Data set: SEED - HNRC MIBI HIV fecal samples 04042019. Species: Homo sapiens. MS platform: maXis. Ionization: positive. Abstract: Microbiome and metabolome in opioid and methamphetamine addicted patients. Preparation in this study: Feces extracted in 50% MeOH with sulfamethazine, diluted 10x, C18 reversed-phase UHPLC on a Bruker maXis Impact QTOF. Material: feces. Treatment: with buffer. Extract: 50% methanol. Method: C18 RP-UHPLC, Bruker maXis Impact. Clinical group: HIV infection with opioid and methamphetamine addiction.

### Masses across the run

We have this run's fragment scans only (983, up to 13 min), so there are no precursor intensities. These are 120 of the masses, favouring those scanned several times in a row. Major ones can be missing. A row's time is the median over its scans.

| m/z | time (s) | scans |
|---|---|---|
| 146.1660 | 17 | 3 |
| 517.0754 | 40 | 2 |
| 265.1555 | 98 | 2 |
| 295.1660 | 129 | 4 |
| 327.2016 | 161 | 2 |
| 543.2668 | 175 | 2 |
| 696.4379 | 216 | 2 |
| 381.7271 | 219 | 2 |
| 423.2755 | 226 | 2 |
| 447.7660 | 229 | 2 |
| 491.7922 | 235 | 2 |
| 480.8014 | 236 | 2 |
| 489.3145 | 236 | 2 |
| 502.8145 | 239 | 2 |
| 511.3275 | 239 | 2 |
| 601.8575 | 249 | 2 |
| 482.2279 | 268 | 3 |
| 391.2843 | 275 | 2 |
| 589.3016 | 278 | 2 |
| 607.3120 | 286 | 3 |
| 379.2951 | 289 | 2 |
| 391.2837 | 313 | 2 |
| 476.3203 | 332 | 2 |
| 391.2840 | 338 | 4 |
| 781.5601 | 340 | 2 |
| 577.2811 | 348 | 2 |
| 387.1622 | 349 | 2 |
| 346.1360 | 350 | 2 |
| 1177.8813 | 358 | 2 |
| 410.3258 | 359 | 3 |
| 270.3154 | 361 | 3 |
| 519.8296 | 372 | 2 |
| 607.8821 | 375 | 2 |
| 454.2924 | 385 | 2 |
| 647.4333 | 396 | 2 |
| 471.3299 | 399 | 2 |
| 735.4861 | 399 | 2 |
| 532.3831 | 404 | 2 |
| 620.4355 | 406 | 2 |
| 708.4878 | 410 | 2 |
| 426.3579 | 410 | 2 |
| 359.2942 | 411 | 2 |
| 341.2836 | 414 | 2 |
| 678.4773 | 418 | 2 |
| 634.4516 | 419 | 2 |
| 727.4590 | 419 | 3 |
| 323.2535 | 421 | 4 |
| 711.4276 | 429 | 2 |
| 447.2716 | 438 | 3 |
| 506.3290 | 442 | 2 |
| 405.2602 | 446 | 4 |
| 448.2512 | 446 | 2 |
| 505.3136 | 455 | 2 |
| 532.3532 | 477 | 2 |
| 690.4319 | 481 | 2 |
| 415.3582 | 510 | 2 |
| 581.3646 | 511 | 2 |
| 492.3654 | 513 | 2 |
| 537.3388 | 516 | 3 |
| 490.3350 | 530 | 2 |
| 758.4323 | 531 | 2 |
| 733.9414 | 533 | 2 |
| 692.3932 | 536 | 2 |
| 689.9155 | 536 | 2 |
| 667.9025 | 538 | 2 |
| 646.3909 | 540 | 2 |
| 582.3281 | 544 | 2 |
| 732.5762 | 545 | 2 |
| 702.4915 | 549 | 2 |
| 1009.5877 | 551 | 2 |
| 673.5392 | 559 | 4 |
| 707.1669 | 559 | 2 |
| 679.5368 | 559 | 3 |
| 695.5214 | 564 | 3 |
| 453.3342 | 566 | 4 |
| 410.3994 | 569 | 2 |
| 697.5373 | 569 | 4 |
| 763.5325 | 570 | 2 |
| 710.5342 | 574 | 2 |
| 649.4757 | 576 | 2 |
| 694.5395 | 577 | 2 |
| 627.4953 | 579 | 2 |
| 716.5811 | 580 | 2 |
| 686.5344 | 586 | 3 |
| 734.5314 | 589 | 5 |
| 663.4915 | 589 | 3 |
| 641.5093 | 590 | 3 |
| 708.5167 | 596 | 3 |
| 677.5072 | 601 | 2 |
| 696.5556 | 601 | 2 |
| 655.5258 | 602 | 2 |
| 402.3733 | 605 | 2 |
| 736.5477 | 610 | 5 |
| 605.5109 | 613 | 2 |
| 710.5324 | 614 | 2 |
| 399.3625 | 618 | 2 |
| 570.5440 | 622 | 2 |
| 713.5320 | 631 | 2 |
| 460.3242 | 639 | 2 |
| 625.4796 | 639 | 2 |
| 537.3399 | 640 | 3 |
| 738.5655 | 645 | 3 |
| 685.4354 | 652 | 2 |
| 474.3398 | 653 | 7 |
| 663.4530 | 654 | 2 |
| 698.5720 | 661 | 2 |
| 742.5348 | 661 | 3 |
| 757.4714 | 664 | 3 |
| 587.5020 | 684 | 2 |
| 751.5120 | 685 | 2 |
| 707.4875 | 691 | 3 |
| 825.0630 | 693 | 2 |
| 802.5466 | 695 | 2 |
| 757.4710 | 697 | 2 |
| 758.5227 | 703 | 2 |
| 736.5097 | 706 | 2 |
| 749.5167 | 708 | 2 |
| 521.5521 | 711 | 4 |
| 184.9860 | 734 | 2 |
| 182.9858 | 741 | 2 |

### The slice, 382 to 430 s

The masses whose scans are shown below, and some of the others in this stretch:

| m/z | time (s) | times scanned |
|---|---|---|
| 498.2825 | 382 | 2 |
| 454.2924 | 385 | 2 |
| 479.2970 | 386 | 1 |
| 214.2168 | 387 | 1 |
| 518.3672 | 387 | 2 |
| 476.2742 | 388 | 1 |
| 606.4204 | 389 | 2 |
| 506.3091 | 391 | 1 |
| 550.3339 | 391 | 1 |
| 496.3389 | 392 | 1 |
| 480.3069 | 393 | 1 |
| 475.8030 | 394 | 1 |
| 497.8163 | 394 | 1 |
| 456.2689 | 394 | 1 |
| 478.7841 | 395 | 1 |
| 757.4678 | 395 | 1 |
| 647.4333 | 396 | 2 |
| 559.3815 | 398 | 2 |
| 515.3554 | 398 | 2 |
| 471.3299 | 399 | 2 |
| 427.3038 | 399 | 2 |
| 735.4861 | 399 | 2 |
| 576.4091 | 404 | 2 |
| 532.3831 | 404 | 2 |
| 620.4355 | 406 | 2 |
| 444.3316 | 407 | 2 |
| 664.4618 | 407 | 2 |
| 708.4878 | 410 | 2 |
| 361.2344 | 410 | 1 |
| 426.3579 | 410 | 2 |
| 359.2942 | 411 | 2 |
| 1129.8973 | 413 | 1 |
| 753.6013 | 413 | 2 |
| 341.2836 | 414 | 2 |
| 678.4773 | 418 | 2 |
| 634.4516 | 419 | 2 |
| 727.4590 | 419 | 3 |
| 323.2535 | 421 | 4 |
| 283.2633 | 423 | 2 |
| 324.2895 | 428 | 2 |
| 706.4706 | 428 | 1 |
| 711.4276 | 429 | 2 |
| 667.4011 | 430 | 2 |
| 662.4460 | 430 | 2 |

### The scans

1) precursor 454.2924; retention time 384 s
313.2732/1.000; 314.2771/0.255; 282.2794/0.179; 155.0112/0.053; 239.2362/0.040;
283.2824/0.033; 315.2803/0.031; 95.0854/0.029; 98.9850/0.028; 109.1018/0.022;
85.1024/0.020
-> Level 3: LPE 16:0 | C21H44NO7P | [M+H]+. Branching and the place of the chain on the backbone are not determined.
Fragment ions:
  155.0112 = C3H8O5P+
  282.2794 = C18H36NO+
  313.2732 = C19H37O3+

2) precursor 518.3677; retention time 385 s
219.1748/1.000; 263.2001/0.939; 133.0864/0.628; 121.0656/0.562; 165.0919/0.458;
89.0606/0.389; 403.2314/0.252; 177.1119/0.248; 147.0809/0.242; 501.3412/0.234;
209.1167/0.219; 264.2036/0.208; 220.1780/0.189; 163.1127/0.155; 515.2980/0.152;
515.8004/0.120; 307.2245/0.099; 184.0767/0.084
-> C27H52NO8+; most likely C27H48O8 as [M+NH4]+. No structure assigned. Confidence 0.99. Class: Benzene and substituted derivatives.
Fragment ions:
  121.0656 = C8H9O+
  147.0809 = C10H11O+
  163.1127 = C11H15O+
  165.0919 = C10H13O2+
  184.0767 = C12H10NO+
  219.1748 = C15H23O+
  263.2001 = C17H27O2+

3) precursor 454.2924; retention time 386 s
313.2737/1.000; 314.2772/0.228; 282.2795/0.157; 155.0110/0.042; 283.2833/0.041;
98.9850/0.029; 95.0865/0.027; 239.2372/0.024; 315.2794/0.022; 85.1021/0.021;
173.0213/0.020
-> LPE 16:0, C21H44NO7P, [M+H]+; lysophosphatidylethanolamine by its class-specific fragments.
Fragment ions:
  155.0110 = C3H8O5P+
  282.2795 = C18H36NO+
  313.2737 = C19H37O3+

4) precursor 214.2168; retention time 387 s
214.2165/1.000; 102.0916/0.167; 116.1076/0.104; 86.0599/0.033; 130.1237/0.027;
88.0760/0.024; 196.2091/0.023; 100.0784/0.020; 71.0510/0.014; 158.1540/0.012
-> C13H28NO+; most likely C13H27NO as [M+H]+. No structure assigned. Confidence 0.98.
Chance of each structure for C13H27NO [M+H]+:
  N-methyldodecanamide, CCCCCCCCCCCC(=O)NC 0.13
  Tridecanamide, CCCCCCCCCCCCC(N)=O 0.06
  other 0.81
Fragment ions:
  86.0599 = C4H8NO+
  88.0760 = C4H10NO+
  102.0916 = C5H12NO+
  116.1076 = C6H14NO+ (loss of C7H14)
  130.1237 = C7H16NO+ (loss of C6H12)
  158.1540 = C9H20NO+ (loss of C4H8)
  214.2165 = precursor

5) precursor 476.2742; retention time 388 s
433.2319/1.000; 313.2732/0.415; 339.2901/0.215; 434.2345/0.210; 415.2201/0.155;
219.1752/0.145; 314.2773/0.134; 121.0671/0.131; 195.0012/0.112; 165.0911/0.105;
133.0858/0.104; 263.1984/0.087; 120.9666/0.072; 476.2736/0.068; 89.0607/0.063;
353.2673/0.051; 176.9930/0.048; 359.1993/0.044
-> Appears at about the same time as scan 1, and together they fit one molecule, C21H44NO7P, as [M+H]+ there and [M+Na]+ here. Tentative: LPE 16:0 (C21H44NO7P, [M+Na]+).
Fragment ions:
  176.9930 = C3H7NaO5P+
  313.2732 = C19H37O3+
  353.2673 = C19H38NaO4+
  433.2319 = C19H39NaO7P+ (loss of C2H5N)
  476.2736 = precursor

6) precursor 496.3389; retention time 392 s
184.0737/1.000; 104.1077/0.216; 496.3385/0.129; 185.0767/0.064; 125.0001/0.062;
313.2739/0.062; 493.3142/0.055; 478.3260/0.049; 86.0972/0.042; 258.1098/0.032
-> [M+H]+ of LPC 16:0, C24H50NO7P (rule-based lipid annotation).
Fragment ions:
  86.0972 = C5H12N+
  104.1077 = C5H14NO+
  125.0001 = C2H6O4P+
  184.0737 = C5H15NO4P+
  313.2739 = C19H37O3+
  496.3385 = precursor

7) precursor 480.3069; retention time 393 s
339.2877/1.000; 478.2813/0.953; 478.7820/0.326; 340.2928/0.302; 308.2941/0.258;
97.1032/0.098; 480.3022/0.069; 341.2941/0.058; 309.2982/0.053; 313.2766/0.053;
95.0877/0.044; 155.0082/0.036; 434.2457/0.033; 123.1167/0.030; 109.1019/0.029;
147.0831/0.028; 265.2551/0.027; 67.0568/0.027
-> lysophosphatidylethanolamine; LPE 18:1; C23H46NO7P; [M+H]+. Double-bond position and branching are not determined.

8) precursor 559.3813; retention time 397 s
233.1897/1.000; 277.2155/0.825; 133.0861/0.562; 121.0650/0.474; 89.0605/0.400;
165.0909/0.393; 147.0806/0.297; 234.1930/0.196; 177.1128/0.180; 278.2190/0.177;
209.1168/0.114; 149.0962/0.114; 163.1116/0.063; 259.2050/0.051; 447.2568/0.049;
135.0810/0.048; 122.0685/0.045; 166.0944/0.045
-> C30H55O9+; most likely C30H54O9 as [M+H]+. No structure assigned. Confidence 0.93.
Chance of each structure for C30H54O9 [M+H]+:
  Anapoe-X-114, CC(C)(C)CC(C)(C)c1ccc(OCCOCCOCCOCCOCCOCCOCCOCCO)cc1 0.38
  CCCCCCCCc1ccc(OCCOCCOCCOCCOCCOCCOCCOCCO)cc1 0.15
  other 0.47
Fragment ions:
  89.0605 = C4H9O2+
  121.0650 = C8H9O+
  133.0861 = C6H13O3+
  135.0810 = C9H11O+
  147.0806 = C10H11O+
  149.0962 = C10H13O+
  163.1116 = C11H15O+
  165.0909 = C10H13O2+
  177.1128 = C8H17O4+
  209.1168 = C12H17O3+
  233.1897 = C16H25O+

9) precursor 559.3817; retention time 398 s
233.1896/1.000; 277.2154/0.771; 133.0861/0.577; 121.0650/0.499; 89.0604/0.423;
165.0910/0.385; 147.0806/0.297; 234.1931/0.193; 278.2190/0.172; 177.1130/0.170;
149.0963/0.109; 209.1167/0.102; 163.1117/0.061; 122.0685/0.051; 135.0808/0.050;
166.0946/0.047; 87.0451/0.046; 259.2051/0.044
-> C30H55O9+; most likely C30H54O9 as [M+H]+. No structure assigned. Confidence 0.93.
Chance of each structure for C30H54O9 [M+H]+:
  Anapoe-X-114, CC(C)(C)CC(C)(C)c1ccc(OCCOCCOCCOCCOCCOCCOCCOCCO)cc1 0.38
  CCCCCCCCc1ccc(OCCOCCOCCOCCOCCOCCOCCOCCO)cc1 0.15
  other 0.47
Fragment ions:
  87.0451 = C4H7O2+
  89.0604 = C4H9O2+
  121.0650 = C8H9O+
  133.0861 = C6H13O3+
  135.0808 = C9H11O+
  147.0806 = C10H11O+
  149.0963 = C10H13O+
  163.1117 = C11H15O+
  165.0910 = C10H13O2+
  177.1130 = C8H17O4+
  233.1896 = C16H25O+
  259.2051 = C18H27O+

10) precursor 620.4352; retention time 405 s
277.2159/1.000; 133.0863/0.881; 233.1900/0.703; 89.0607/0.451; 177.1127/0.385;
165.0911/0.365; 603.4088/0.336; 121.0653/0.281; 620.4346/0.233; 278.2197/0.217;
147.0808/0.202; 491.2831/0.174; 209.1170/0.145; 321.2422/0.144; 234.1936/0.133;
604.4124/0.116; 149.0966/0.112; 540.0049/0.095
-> C32H62NO10+; most likely C32H58O10 as [M+NH4]+. No structure assigned. Confidence 0.97. Class: Benzene and substituted derivatives.
Chance of each structure for C32H58O10 [M+NH4]+:
  Igepal CA, CC(C)(C)CC(C)(C)c1ccc(OCCOCCOCCOCCOCCOCCOCCOCCOCCO)cc1 0.44
  CCCCCCCCc1ccc(OCCOCCOCCOCCOCCOCCOCCOCCOCCO)cc1 0.14
  other 0.42
Fragment ions:
  89.0607 = C4H9O2+
  121.0653 = C8H9O+
  133.0863 = C6H13O3+
  147.0808 = C10H11O+
  149.0966 = C10H13O+
  165.0911 = C10H13O2+
  177.1127 = C8H17O4+
  209.1170 = C12H17O3+
  233.1900 = C16H25O+
  277.2159 = C18H29O2+
  321.2422 = C20H33O3+
  620.4346 = precursor

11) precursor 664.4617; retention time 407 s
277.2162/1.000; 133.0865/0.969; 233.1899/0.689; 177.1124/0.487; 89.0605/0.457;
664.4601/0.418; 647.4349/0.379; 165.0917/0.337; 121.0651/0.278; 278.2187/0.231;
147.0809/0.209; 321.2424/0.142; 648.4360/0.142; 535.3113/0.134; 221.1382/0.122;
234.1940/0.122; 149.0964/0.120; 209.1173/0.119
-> C34H66NO11+; most likely C34H62O11 as [M+NH4]+. No structure assigned. Confidence 0.95.
Chance of each structure for C34H62O11 [M+NH4]+:
  Oxtoxynol-10, CC(C)(C)CC(C)(C)c1ccc(OCCOCCOCCOCCOCCOCCOCCOCCOCCOCCO)cc1 0.47
  CCCCCCCCc1ccc(OCCOCCOCCOCCOCCOCCOCCOCCOCCOCCO)cc1 0.09
  CCCCCC(C)(C)c1ccc(OCCOCCOCCOCCOCCOCCOCCOCCOCCOCCO)cc1 0.03
  other 0.41
Fragment ions:
  89.0605 = C4H9O2+
  121.0651 = C8H9O+
  133.0865 = C6H13O3+
  147.0809 = C10H11O+
  149.0964 = C10H13O+
  165.0917 = C10H13O2+
  177.1124 = C8H17O4+
  209.1173 = C12H17O3+
  221.1382 = C10H21O5+
  233.1899 = C16H25O+
  277.2162 = C18H29O2+
  321.2424 = C20H33O3+
  535.3113 = C26H47O11+
  664.4601 = precursor

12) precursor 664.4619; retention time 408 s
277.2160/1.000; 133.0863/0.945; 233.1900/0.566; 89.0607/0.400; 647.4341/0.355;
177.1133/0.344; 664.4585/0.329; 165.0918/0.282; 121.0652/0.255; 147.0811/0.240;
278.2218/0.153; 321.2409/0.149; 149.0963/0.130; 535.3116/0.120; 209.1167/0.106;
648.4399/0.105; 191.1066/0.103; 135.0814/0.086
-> C34H66NO11+; most likely C34H62O11 as [M+NH4]+. No structure assigned. Confidence 0.95.
Chance of each structure for C34H62O11 [M+NH4]+:
  Oxtoxynol-10, CC(C)(C)CC(C)(C)c1ccc(OCCOCCOCCOCCOCCOCCOCCOCCOCCOCCO)cc1 0.47
  CCCCCCCCc1ccc(OCCOCCOCCOCCOCCOCCOCCOCCOCCOCCO)cc1 0.09
  CCCCCC(C)(C)c1ccc(OCCOCCOCCOCCOCCOCCOCCOCCOCCOCCO)cc1 0.03
  other 0.41
Fragment ions:
  89.0607 = C4H9O2+
  121.0652 = C8H9O+
  133.0863 = C6H13O3+
  135.0814 = C9H11O+
  147.0811 = C10H11O+
  149.0963 = C10H13O+
  165.0918 = C10H13O2+
  177.1133 = C8H17O4+
  191.1066 = C12H15O2+
  233.1900 = C16H25O+
  277.2160 = C18H29O2+
  535.3116 = C26H47O11+
  664.4585 = precursor

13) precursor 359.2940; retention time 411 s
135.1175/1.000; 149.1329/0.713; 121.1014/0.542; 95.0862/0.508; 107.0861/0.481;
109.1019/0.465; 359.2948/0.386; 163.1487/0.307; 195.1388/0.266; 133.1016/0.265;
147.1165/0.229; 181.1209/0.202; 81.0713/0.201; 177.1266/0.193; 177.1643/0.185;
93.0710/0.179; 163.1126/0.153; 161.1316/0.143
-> The ion is C24H39O2+. Confidence 1.00.
Fragment ions:
  93.0710 = C7H9+
  95.0862 = C7H11+
  107.0861 = C8H11+
  109.1019 = C8H13+
  121.1014 = C9H13+
  133.1016 = C10H13+
  135.1175 = C10H15+
  147.1165 = C11H15+
  149.1329 = C11H17+
  163.1126 = C11H15O+
  163.1487 = C12H19+
  177.1643 = C13H21+
  195.1388 = C12H19O2+
  359.2948 = precursor

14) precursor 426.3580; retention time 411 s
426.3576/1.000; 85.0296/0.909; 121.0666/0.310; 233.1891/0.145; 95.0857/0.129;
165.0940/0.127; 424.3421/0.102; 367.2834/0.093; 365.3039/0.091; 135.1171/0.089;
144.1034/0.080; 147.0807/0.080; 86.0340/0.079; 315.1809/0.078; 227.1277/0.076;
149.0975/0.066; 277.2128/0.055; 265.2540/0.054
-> Lipid: CAR 18:1 (C25H47NO4, [M+H]+).
Fragment ions:
  85.0296 = C4H5O2+
  95.0857 = C7H11+
  135.1171 = C10H15+
  144.1034 = C7H14NO2+
  147.0807 = C10H11O+
  149.0975 = C10H13O+
  227.1277 = C12H19O4+
  265.2540 = C18H33O+
  426.3576 = precursor

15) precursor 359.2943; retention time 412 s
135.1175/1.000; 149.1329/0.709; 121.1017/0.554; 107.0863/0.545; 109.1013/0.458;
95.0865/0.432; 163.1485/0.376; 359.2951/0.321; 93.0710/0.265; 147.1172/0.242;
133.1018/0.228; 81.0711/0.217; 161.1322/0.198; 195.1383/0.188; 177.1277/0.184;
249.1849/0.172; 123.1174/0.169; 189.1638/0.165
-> The ion is C24H39O2+. Confidence 1.00.
Fragment ions:
  81.0711 = C6H9+
  93.0710 = C7H9+
  95.0865 = C7H11+
  107.0863 = C8H11+
  109.1013 = C8H13+
  121.1017 = C9H13+
  123.1174 = C9H15+
  133.1018 = C10H13+
  135.1175 = C10H15+
  147.1172 = C11H15+
  149.1329 = C11H17+
  161.1322 = C12H17+
  163.1485 = C12H19+
  177.1277 = C12H17O+
  189.1638 = C14H21+
  195.1383 = C12H19O2+
  249.1849 = C16H25O2+
  359.2951 = precursor

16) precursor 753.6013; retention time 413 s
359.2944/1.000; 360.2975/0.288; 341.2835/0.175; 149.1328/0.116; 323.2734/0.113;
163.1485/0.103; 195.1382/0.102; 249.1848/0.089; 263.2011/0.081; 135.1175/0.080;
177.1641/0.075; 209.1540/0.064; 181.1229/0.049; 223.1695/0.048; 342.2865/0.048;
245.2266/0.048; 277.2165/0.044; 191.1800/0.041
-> The ion is C48H81O6+. Confidence 1.00. Class: Steroids and steroid derivatives.
Fragment ions:
  135.1175 = C10H15+
  149.1328 = C11H17+
  163.1485 = C12H19+
  177.1641 = C13H21+
  181.1229 = C11H17O2+
  191.1800 = C14H23+
  195.1382 = C12H19O2+
  209.1540 = C13H21O2+
  223.1695 = C14H23O2+
  245.2266 = C18H29+
  249.1848 = C16H25O2+
  263.2011 = C17H27O2+
  277.2165 = C18H29O2+
  323.2734 = C24H35+
  341.2835 = C24H37O+
  359.2944 = C24H39O2+

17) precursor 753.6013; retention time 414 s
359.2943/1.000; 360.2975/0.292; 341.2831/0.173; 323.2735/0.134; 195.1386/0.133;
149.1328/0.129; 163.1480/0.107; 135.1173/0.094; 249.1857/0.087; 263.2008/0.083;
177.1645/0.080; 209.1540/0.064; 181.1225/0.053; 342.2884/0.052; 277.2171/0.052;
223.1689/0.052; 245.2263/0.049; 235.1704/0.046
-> The ion is C48H81O6+. Confidence 1.00. Class: Steroids and steroid derivatives.
Fragment ions:
  135.1173 = C10H15+
  149.1328 = C11H17+
  163.1480 = C12H19+
  177.1645 = C13H21+
  181.1225 = C11H17O2+
  195.1386 = C12H19O2+
  209.1540 = C13H21O2+
  223.1689 = C14H23O2+
  235.1704 = C15H23O2+
  245.2263 = C18H29+
  249.1857 = C16H25O2+
  263.2008 = C17H27O2+
  277.2171 = C18H29O2+
  323.2735 = C24H35+
  359.2943 = C24H39O2+

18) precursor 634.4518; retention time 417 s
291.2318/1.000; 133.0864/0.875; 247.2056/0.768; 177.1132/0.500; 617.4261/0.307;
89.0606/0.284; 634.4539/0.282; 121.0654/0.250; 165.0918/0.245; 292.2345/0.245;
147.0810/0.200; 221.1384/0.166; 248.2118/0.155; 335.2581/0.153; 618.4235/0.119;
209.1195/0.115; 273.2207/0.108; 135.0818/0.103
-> Tentative: Nonoxynol-9 (C33H60O10, [M+NH4]+), CCCCCCCCCc1ccc(OCCOCCOCCOCCOCCOCCOCCOCCOCCO)cc1, or a close isomer.
Fragment ions:
  89.0606 = C4H9O2+
  121.0654 = C8H9O+
  133.0864 = C6H13O3+
  135.0818 = C9H11O+
  147.0810 = C10H11O+
  165.0918 = C10H13O2+
  177.1132 = C8H17O4+
  209.1195 = C15H15N+•
  221.1384 = C10H21O5+
  247.2056 = C17H27O+
  291.2318 = C19H31O2+
  335.2581 = C21H35O3+
  617.4261 = C33H61O10+ (loss of NH3)
  634.4539 = precursor

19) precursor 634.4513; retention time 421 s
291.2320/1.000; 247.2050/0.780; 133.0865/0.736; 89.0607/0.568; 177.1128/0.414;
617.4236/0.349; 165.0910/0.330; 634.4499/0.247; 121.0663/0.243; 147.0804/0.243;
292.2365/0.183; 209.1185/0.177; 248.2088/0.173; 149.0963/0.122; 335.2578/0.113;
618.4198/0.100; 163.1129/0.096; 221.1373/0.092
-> Tentatively Nonoxynol-9, CCCCCCCCCc1ccc(OCCOCCOCCOCCOCCOCCOCCOCCOCCO)cc1 (C33H60O10, [M+NH4]+). Confidence 0.53.
Chance of each structure for C33H60O10 [M+NH4]+:
  Nonoxynol-9, CCCCCCCCCc1ccc(OCCOCCOCCOCCOCCOCCOCCOCCOCCO)cc1 0.53
  CCC(C)CCC(CC)c1ccc(OCCOCCOCCOCCOCCOCCOCCOCCOCCO)cc1 0.07
  CCC(C)CC(C)(CC)c1ccc(OCCOCCOCCOCCOCCOCCOCCOCCOCCO)cc1 0.06
  CCCCCCC(C)(C)c1ccc(OCCOCCOCCOCCOCCOCCOCCOCCOCCO)cc1 0.05
  other 0.29
Fragment ions:
  89.0607 = C4H9O2+
  133.0865 = C6H13O3+
  147.0804 = C10H11O+
  149.0963 = C10H13O+
  163.1129 = C11H15O+
  165.0910 = C10H13O2+
  177.1128 = C8H17O4+
  209.1185 = C12H17O3+
  291.2320 = C19H31O2+
  335.2578 = C21H35O3+
  634.4499 = precursor

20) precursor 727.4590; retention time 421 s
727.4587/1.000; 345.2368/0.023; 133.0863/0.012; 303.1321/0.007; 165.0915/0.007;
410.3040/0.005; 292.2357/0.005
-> Ion formula probably C37H68NaO12+. This scan alone may not settle the call.

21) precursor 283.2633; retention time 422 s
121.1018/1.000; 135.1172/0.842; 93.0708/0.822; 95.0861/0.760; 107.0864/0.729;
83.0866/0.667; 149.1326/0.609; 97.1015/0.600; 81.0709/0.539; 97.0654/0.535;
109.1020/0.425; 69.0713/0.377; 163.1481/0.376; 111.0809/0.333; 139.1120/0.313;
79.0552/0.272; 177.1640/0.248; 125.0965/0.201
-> The ion is C18H35O2+. Confidence 1.00.
Fragment ions:
  79.0552 = C6H7+
  81.0709 = C6H9+
  83.0866 = C6H11+
  93.0708 = C7H9+
  95.0861 = C7H11+
  97.0654 = C6H9O+
  97.1015 = C7H13+
  107.0864 = C8H11+
  109.1020 = C8H13+
  111.0809 = C7H11O+
  121.1018 = C9H13+
  125.0965 = C8H13O+
  135.1172 = C10H15+
  139.1120 = C9H15O+
  149.1326 = C11H17+

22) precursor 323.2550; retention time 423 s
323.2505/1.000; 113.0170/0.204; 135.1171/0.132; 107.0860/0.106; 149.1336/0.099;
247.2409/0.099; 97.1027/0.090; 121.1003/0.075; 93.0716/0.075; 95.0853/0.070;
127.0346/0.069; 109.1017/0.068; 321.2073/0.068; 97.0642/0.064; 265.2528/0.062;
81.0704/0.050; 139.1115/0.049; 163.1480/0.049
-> Low-mass fragments fit 109.1017 C8H13+, 107.0860 C8H11+, 95.0853 C7H11+, 81.0704 C6H9+. No confident formula. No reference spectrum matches.

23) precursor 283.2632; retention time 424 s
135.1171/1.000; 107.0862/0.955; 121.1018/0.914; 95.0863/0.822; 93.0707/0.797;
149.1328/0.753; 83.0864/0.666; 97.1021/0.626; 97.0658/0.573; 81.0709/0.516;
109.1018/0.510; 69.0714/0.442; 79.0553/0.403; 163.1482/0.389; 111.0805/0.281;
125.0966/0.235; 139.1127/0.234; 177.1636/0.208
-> The ion is C18H35O2+. Confidence 1.00. Class: Fatty Acyls.
Fragment ions:
  79.0553 = C6H7+
  81.0709 = C6H9+
  83.0864 = C6H11+
  93.0707 = C7H9+
  95.0863 = C7H11+
  97.0658 = C6H9O+
  97.1021 = C7H13+
  107.0862 = C8H11+
  109.1018 = C8H13+
  111.0805 = C7H11O+
  121.1018 = C9H13+
  125.0966 = C8H13O+
  135.1171 = C10H15+
  139.1127 = C9H15O+
  149.1328 = C11H17+

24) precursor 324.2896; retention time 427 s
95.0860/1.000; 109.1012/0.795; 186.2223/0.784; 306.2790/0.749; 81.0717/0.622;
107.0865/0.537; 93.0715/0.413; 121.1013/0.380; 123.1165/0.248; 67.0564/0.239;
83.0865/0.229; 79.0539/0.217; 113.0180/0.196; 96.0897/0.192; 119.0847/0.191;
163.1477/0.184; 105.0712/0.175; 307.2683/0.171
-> Likely the lipid NAE 18:2 (C20H37NO2, [M+H]+). Confidence 0.80.
Fragment ions:
  79.0539 = C6H7+
  83.0865 = C6H11+
  95.0860 = C7H11+
  105.0712 = C8H9+
  107.0865 = C8H11+
  109.1012 = C8H13+
  121.1013 = C9H13+
  123.1165 = C9H15+
  163.1477 = C12H19+
  186.2223 = C12H28N+
  306.2790 = C20H36NO+ (loss of H2O)

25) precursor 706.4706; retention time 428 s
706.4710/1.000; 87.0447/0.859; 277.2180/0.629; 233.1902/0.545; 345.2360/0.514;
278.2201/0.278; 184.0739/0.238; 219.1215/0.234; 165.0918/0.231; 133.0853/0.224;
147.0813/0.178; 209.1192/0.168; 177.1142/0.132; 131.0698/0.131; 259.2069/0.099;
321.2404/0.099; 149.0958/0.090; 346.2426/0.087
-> Low-mass fragments fit 87.0447 C4H7O2+. No confident formula. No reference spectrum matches.

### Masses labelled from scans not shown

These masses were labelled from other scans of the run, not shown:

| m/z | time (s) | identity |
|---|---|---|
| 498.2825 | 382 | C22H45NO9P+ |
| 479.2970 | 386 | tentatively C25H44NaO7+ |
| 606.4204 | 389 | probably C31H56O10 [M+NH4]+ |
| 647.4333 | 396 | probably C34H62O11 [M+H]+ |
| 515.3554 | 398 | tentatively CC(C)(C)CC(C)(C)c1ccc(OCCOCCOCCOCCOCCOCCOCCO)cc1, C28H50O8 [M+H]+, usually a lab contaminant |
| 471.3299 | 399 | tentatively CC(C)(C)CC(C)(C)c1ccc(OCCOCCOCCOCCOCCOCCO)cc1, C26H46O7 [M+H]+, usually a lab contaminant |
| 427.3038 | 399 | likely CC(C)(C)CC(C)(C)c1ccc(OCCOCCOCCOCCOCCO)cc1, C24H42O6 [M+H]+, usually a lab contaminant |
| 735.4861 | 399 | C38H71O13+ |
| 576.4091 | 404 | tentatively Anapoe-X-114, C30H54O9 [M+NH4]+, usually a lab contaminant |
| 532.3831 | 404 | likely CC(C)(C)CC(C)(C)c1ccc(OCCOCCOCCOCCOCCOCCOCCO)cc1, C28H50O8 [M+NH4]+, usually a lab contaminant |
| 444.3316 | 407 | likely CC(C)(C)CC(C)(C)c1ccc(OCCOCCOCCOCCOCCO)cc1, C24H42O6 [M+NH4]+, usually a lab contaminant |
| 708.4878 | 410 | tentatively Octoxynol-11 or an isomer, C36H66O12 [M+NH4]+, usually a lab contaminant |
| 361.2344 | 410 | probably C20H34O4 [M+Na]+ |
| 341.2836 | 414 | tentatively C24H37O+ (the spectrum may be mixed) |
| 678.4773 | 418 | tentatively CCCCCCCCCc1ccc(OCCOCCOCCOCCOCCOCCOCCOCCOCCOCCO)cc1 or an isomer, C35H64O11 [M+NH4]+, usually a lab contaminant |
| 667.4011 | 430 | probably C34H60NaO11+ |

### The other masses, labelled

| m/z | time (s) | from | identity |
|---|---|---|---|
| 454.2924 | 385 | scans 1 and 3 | LPE 16:0, C21H44NO7P [M+H]+ |
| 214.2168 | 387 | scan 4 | probably C13H27NO [M+H]+ |
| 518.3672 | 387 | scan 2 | probably C27H48O8 [M+NH4]+ |
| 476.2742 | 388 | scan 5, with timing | probably [M+Na]+ of the molecule that gives 454.2924 (LPE 16:0) |
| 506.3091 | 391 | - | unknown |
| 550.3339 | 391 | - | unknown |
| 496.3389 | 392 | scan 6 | LPC 16:0, C24H50NO7P [M+H]+ |
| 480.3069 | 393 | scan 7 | LPE 18:1, C23H46NO7P [M+H]+ |
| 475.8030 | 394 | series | likely a PEG-type polymer or detergent, one of a series with steps of C2H4O |
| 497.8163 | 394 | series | likely a PEG-type polymer or detergent, one of a series with steps of C2H4O |
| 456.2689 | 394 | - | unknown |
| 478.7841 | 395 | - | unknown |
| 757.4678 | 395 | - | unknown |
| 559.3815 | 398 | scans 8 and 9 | probably C30H54O9 [M+H]+ |
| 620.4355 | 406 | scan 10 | probably C32H58O10 [M+NH4]+, in a PEG-type series, so probably a contaminant |
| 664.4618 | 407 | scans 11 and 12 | probably C34H62O11 [M+NH4]+, in a PEG-type series, so probably a contaminant |
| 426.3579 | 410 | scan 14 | CAR 18:1, C25H47NO4 [M+H]+ |
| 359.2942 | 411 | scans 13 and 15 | C24H39O2+ |
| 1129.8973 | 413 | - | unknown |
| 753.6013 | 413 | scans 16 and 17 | C48H81O6+ |
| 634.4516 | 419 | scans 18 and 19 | tentatively Nonoxynol-9 or an isomer, C33H60O10 [M+NH4]+, usually a lab contaminant |
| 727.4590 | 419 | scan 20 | tentatively C37H68NaO12+ |
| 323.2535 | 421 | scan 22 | unknown |
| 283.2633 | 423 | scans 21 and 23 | C18H35O2+ |
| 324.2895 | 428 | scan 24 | likely NAE 18:2, C20H37NO2 [M+H]+ |
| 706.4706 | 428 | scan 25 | unknown |
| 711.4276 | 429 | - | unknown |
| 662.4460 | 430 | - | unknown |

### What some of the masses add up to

- At 385 s, 2 masses probably come from one molecule, LPE 16:0 (C21H44NO7P): 454.2924 [M+H]+ and 476.2742 [M+Na]+.